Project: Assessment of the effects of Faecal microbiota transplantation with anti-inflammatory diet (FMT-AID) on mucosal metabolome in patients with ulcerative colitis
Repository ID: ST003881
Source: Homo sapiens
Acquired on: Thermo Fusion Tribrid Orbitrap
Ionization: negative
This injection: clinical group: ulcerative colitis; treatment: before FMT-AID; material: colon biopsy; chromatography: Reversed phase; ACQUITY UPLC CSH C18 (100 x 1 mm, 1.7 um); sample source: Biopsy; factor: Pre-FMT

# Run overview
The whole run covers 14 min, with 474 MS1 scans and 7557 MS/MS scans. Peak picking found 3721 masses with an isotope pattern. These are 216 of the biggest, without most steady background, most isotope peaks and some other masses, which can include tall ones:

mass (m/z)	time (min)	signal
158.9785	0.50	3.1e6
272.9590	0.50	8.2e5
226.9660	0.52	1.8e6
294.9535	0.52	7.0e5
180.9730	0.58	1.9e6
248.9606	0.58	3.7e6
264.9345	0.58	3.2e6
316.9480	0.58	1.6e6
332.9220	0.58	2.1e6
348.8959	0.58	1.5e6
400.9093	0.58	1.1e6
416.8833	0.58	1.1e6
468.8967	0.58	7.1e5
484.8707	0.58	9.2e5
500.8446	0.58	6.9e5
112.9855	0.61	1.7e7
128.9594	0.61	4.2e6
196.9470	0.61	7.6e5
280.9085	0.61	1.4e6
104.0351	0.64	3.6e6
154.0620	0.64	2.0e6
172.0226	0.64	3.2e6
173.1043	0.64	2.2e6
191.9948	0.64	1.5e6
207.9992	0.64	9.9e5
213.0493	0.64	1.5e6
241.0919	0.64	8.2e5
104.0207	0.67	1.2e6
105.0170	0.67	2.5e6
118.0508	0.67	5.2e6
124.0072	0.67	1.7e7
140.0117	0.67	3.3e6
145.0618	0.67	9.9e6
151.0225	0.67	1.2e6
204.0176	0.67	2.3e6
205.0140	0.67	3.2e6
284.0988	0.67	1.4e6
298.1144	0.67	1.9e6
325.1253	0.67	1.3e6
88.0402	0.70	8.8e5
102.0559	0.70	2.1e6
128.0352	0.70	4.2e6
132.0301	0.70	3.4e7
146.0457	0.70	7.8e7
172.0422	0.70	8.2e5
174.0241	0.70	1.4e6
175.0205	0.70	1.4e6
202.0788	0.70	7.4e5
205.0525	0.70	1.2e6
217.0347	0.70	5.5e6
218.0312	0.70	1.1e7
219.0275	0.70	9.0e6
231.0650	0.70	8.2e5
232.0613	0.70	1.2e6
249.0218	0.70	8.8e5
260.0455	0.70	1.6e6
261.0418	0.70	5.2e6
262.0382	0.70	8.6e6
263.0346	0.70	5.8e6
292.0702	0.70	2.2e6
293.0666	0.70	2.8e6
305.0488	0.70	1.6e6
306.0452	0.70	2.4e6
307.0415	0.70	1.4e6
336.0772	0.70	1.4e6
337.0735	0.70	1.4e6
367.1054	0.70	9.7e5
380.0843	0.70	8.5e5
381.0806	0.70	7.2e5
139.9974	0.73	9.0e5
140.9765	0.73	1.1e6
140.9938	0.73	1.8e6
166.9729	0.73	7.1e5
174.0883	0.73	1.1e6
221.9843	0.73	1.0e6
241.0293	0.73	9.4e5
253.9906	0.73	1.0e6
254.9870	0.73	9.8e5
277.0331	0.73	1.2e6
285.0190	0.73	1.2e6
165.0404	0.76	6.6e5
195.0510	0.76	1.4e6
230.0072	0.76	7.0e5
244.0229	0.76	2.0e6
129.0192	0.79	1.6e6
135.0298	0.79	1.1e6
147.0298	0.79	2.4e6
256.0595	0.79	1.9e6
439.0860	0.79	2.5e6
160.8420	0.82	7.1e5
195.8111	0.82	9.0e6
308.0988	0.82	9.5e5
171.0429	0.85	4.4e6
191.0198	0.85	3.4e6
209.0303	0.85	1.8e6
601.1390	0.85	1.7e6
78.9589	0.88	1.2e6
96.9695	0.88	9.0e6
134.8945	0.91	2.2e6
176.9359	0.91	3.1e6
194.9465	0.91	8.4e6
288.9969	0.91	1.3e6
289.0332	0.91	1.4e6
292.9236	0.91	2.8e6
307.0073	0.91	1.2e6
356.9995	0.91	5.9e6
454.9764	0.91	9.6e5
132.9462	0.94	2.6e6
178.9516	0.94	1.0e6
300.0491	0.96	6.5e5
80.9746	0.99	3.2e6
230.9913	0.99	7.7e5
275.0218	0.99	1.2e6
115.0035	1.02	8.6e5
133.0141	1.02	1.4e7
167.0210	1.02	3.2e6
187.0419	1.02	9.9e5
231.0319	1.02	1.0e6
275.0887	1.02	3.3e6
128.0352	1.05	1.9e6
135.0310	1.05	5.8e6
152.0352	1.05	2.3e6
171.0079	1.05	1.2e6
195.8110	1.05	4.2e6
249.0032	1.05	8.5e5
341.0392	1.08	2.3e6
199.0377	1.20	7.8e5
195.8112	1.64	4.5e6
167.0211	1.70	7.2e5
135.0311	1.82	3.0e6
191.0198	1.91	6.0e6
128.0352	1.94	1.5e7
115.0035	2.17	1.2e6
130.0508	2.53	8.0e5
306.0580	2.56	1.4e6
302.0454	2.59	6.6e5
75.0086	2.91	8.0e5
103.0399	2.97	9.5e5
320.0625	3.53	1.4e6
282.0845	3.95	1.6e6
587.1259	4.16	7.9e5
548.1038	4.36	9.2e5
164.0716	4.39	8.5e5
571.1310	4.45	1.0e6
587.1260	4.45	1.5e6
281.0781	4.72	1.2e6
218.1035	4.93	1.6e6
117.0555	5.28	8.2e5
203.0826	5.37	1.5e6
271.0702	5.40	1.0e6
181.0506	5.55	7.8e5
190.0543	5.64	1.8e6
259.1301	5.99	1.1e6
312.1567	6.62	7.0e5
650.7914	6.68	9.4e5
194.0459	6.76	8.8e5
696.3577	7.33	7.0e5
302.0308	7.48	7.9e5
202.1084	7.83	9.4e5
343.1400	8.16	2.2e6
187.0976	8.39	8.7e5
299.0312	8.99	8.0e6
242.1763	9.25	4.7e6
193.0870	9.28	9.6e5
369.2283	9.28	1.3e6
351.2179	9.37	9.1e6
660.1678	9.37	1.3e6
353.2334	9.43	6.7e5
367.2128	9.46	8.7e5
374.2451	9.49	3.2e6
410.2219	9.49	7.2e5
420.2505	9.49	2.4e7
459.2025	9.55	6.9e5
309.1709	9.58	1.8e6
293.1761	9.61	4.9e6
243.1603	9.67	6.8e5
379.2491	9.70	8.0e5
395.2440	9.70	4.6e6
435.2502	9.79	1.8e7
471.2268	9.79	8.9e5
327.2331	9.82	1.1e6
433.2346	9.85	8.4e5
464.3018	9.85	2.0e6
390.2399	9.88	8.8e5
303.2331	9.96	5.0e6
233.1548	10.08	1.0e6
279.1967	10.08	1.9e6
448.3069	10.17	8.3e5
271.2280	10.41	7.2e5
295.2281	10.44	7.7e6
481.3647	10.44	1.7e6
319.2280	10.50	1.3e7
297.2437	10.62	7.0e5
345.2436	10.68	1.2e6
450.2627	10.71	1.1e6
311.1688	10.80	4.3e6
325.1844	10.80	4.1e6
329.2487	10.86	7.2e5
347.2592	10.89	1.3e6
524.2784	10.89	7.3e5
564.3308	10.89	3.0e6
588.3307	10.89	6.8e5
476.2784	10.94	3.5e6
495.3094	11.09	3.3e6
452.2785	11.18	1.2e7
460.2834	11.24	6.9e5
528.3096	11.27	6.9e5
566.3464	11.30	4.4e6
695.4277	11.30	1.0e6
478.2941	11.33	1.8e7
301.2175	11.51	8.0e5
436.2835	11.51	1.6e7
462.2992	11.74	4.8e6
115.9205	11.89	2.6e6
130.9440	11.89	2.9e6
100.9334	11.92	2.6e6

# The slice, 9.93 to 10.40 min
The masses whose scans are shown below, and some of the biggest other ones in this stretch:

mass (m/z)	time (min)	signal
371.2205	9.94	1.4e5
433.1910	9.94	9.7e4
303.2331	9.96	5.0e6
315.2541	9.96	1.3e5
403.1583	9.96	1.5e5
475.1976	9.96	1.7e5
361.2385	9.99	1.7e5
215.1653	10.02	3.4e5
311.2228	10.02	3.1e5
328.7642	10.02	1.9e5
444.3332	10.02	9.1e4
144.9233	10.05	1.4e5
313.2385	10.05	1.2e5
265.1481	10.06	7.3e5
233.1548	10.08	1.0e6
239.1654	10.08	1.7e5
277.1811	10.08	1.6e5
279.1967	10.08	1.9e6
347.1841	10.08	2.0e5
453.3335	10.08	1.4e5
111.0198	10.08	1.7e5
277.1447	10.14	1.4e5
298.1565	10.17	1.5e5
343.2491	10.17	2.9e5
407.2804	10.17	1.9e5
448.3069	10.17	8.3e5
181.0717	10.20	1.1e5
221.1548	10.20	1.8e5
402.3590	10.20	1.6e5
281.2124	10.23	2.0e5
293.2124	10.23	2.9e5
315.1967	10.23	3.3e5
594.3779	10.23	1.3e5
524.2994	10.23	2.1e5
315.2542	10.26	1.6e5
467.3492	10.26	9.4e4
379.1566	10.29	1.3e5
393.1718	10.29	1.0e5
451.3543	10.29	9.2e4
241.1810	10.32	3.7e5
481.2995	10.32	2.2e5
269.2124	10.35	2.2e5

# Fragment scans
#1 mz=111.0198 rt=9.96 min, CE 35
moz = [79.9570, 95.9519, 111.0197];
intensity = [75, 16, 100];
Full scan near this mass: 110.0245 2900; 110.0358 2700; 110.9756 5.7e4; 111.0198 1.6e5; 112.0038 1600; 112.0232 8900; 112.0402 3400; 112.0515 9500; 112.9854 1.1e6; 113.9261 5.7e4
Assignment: Reads as inorganic or metal-containing ion. This scan alone may not settle the call. Estimated probability 0.78.

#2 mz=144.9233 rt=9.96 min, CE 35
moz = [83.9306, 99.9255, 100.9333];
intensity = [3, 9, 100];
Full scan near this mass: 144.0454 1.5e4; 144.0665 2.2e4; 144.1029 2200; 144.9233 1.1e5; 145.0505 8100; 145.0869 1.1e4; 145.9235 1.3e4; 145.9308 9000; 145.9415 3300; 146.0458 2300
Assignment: Reads as inorganic or metal-containing ion. Estimated probability 0.80.

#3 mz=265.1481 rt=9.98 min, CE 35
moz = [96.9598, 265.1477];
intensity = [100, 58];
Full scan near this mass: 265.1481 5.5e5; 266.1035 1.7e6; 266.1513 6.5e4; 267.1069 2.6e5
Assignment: Ion formula C12H25O4S-; adduct and structure open. Estimated probability 1.00.
Assigned peaks: 96.9598 = HO4S- loss of C12H24 | 265.1477 = C12H25O4S- precursor

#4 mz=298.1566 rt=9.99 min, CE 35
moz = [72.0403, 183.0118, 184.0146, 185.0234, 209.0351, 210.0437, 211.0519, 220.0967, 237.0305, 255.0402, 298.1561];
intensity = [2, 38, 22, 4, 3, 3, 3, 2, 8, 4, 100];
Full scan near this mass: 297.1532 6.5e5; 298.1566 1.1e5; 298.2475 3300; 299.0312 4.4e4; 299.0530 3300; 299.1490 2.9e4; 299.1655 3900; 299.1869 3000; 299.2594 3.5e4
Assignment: C16H25O3S-; most likely C16H26O3S as [M-H]-. No structure assigned. Estimated probability 0.93. Likely class: Benzene and substituted derivatives. The selected precursor is its M+1 isotope peak.

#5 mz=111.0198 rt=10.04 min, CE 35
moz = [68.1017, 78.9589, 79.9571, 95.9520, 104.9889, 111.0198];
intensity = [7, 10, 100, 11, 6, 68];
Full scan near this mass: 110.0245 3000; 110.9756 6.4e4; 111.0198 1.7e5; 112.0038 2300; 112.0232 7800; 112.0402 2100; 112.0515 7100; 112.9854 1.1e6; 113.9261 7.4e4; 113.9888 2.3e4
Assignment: Reads as inorganic or metal-containing ion. Estimated probability 0.80.

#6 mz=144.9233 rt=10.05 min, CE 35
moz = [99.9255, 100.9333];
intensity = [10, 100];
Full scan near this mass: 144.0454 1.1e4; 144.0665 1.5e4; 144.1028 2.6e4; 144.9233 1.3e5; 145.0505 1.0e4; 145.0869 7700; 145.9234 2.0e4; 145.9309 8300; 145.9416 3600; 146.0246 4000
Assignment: Reads as inorganic or metal-containing ion. Estimated probability 0.80.

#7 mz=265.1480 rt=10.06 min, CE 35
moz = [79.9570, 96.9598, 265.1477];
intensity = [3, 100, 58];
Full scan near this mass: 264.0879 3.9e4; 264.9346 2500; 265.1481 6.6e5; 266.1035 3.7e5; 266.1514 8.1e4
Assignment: Likely Dodecyl sulfate, CCCCCCCCCCCCOS(=O)(=O)O or a close isomer (C12H26O4S, [M-H]-). Estimated probability 0.71.
Assigned peaks: 96.9598 = HO4S- loss of C12H24 | 265.1477 = C12H25O4S- precursor

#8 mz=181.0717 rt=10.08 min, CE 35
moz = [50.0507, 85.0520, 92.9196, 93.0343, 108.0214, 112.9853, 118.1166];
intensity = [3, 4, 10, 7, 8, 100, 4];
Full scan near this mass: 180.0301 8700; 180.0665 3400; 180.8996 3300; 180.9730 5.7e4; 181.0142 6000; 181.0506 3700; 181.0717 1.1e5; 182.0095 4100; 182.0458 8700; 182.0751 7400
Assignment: Ion formula probably C6H13O6-. This scan alone may not settle the call. Some main peaks are unassigned, so the spectrum may be mixed.

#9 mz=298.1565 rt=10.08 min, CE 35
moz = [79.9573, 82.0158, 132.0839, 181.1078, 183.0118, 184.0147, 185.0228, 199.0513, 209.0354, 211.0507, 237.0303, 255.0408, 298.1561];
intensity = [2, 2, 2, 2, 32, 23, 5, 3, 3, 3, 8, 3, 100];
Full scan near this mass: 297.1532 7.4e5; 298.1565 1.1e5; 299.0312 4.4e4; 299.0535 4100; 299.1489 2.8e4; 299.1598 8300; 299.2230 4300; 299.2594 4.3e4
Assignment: Ion formula C16H25O3S-; adduct and structure open. The selected precursor is its M+1 isotope peak.

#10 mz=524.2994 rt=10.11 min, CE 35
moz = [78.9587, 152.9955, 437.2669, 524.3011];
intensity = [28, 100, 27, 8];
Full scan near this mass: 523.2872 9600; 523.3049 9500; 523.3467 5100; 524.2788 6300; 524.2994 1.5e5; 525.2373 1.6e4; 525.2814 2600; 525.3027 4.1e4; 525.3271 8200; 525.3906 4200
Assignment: Lipid LPS 18:0 (C24H48NO9P, [M-H]-), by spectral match. (lysophosphatidylserine).
Assigned peaks: 78.9587 = O3P- | 152.9955 = C3H6O5P- | 437.2669 = C21H42O7P- loss of C3H5NO2 | 524.3011 = C24H47NO9P- precursor

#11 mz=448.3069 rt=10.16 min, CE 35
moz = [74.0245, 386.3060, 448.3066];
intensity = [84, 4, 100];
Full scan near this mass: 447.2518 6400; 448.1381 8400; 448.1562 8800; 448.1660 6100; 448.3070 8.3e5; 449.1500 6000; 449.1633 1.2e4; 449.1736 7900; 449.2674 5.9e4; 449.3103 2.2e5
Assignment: Glycoursodeoxycholic acid, CC(CCC(=O)NCC(=O)O)C1CCC2C3C(O)CC4CC(O)CCC4(C)C3CCC12C or a close isomer (C26H43NO5, [M-H]-). Estimated probability 0.95. Likely class: Steroids and steroid derivatives.
Assigned peaks: 74.0245 = C2H4NO2- | 386.3060 = C25H40NO2- loss of CH2O3 | 448.3066 = C26H42NO5- precursor

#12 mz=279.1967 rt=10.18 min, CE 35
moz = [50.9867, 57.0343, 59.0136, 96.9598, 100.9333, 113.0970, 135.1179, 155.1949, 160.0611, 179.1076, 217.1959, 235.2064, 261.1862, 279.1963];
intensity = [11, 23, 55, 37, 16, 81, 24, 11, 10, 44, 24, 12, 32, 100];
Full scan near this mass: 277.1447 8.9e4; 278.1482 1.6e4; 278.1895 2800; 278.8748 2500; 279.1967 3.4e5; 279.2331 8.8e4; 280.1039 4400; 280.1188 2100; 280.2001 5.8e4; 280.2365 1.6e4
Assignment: [M-H]- of C17H28O3. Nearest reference: FA 17:3;O; the fit is partial. (fatty acid).
Assigned peaks: 59.0136 = C2H3O2- | 113.0970 = C7H13O- loss of C10H14O2 | 135.1179 = C10H15- loss of C7H12O3 | 179.1076 = C11H15O2- loss of C6H12O | 217.1959 = C16H25- loss of CH2O3 | 235.2064 = C16H27O- loss of CO2 | 261.1862 = C17H25O2- loss of H2O | 279.1963 = C17H27O3- precursor

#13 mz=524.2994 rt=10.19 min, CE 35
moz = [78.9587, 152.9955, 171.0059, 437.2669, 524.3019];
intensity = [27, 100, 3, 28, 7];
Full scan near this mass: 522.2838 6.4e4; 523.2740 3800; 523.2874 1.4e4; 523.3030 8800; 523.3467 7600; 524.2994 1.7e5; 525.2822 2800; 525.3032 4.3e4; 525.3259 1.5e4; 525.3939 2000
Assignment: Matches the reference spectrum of LPS 18:0: C24H48NO9P, ion [M-H]-. Compound class: lysophosphatidylserine.
Assigned peaks: 78.9587 = O3P- | 152.9955 = C3H6O5P- | 171.0059 = C3H8O6P- | 437.2669 = C21H42O7P- loss of C3H5NO2 | 524.3019 = C24H47NO9P- precursor

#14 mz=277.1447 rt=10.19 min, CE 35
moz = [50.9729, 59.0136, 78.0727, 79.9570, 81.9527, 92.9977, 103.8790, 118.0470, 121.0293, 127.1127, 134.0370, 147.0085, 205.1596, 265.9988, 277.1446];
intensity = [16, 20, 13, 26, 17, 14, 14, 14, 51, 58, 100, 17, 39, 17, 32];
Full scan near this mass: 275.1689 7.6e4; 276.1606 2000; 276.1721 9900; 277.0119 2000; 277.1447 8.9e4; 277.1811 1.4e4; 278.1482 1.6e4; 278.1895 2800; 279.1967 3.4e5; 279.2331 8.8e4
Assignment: C16H21O4-; most likely C16H22O4 as [M-H]-. No structure assigned. Estimated probability 0.96.
Assigned peaks: 59.0136 = C2H3O2- | 121.0293 = C7H5O2- loss of C9H16O2 | 127.1127 = C8H15O- loss of C8H6O3 | 134.0370 = C8H6O2-• | 205.1596 = C14H21O- loss of C2O3 | 277.1446 = C16H21O4- precursor
Possible structures for C16H22O4 [M-H]- (probability): Octyl hydrogen phthalate, CCCCCCCCOC(=O)c1ccccc1C(=O)O, p=0.21 | MEHP, CCCCC(CC)COC(=O)c1ccccc1C(=O)O, p=0.16 | something else, p=0.63

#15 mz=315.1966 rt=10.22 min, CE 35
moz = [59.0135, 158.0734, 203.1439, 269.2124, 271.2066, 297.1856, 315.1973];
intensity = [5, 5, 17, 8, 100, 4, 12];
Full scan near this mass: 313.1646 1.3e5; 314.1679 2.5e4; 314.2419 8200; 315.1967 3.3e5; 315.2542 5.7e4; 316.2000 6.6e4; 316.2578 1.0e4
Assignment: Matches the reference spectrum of 15-deoxy-PGJ2. Formula C20H28O3, ion [M-H]-, structure CCCCCC=CC=C1C(=O)C=CC1CC=CCCCC(=O)O. The spectrum does not separate it from CCCCC=CC=CC1=C(C=CCCCCC(=O)O)CCC1=O.
Assigned peaks: 59.0135 = C2H3O2- | 203.1439 = C14H19O- loss of C6H8O2 | 271.2066 = C19H27O- loss of CO2 | 297.1856 = C20H25O2- loss of H2O | 315.1973 = C20H27O3- precursor

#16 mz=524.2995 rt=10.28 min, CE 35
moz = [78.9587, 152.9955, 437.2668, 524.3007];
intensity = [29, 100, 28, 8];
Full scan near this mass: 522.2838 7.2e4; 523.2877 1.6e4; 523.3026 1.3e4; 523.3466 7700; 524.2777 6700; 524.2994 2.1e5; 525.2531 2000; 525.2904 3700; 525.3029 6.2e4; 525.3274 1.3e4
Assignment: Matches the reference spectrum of LPS 18:0: C24H48NO9P, ion [M-H]-. Belongs to lysophosphatidylserine.
Assigned peaks: 78.9587 = O3P- | 152.9955 = C3H6O5P- | 437.2668 = C21H42O7P- loss of C3H5NO2 | 524.3007 = C24H47NO9P- precursor

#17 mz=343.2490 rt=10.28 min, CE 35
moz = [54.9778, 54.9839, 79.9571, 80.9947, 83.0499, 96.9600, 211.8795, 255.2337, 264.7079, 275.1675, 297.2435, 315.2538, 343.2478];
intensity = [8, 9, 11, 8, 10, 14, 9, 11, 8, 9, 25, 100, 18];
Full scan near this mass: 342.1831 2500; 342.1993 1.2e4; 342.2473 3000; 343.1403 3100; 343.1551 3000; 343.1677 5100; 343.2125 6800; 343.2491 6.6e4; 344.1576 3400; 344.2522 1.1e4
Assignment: Ion formula C19H35O5-; adduct and structure open. Estimated probability 0.99. Likely class: Fatty Acyls.
Assigned peaks: 83.0499 = C5H7O- | 297.2435 = C18H33O3- loss of CH2O2 | 315.2538 = C18H35O4- loss of CO | 343.2478 = C19H35O5- precursor

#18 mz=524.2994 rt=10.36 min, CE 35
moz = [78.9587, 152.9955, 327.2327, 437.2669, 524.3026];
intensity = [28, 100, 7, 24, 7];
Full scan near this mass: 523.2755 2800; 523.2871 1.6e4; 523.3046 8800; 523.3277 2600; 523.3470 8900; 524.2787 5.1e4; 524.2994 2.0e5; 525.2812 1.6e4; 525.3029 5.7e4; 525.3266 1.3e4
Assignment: LPS 18:0, C24H48NO9P, [M-H]- (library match). The spectrum gives chain length, not branching or attachment site. Belongs to lysophosphatidylserine.
Assigned peaks: 78.9587 = O3P- | 152.9955 = C3H6O5P- | 437.2669 = C21H42O7P- loss of C3H5NO2 | 524.3026 = C24H47NO9P- precursor

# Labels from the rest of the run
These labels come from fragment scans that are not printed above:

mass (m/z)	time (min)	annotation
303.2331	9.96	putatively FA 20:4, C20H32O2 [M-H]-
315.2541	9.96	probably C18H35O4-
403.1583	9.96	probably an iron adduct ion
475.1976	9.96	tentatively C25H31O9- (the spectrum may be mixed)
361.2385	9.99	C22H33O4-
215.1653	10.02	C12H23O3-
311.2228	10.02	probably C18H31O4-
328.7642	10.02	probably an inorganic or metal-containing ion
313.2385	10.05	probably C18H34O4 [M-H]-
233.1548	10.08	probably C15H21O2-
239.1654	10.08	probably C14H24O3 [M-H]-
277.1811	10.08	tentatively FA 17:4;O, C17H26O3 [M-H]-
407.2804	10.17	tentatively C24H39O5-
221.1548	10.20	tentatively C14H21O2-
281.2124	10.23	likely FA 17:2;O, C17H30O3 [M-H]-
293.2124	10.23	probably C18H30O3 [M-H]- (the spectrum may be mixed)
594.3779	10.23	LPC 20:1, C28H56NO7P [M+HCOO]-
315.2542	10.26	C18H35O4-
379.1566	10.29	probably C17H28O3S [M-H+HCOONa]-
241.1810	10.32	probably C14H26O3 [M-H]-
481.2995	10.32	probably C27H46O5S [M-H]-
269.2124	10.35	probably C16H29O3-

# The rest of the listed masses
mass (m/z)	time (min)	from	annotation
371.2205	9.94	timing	probably [M-H+HCOONa]- of the molecule that gives 303.2331 (putatively FA 20:4)
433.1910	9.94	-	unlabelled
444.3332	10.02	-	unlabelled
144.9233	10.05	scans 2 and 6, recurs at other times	probably an inorganic or metal-containing ion (perhaps background, or a peak's tail)
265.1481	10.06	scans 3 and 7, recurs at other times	likely Dodecyl sulfate or an isomer, C12H26O4S [M-H]-, usually a lab contaminant (perhaps background, or a peak's tail)
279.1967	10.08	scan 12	tentatively FA 17:3;O or an isomer, C17H28O3 [M-H]-
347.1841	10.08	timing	probably [M-H+HCOONa]- of the molecule that gives 279.1967 (tentatively FA 17:3;O or an isomer)
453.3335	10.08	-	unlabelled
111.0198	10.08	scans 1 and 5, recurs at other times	probably an inorganic or metal-containing ion (perhaps background, or a peak's tail)
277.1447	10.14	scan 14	probably C16H22O4 [M-H]-
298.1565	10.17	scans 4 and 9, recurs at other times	perhaps an isotope peak of C16H25O3S- (perhaps background, or a peak's tail)
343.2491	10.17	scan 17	C19H35O5-
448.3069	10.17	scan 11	Glycoursodeoxycholic acid or an isomer, C26H43NO5 [M-H]-
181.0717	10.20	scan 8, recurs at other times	tentatively C6H13O6- (the spectrum may be mixed) (perhaps background, or a peak's tail)
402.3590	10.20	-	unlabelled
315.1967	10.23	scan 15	putatively 15-deoxy-PGJ2 or an isomer, C20H28O3 [M-H]-
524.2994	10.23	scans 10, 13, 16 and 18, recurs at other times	putatively LPS 18:0, C24H48NO9P [M-H]- (perhaps background, or a peak's tail)
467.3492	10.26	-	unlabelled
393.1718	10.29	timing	probably [M-H+CH3COONa]- of the molecule that gives 379.1566 (C17H28O3S)
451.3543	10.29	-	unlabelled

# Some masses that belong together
- At 9.96 min, 2 masses probably come from one molecule, putatively FA 20:4 (C20H32O2): 303.2331 [M-H]- and 371.2205 [M-H+HCOONa]-.
- At 10.08 min, 2 masses probably come from one molecule, tentatively FA 17:3;O or an isomer (C17H28O3): 279.1967 [M-H]- and 347.1841 [M-H+HCOONa]-.
- At 10.29 min, 2 masses probably come from one molecule, C17H28O3S: 379.1566 [M-H+HCOONa]- and 393.1718 [M-H+CH3COONa]-.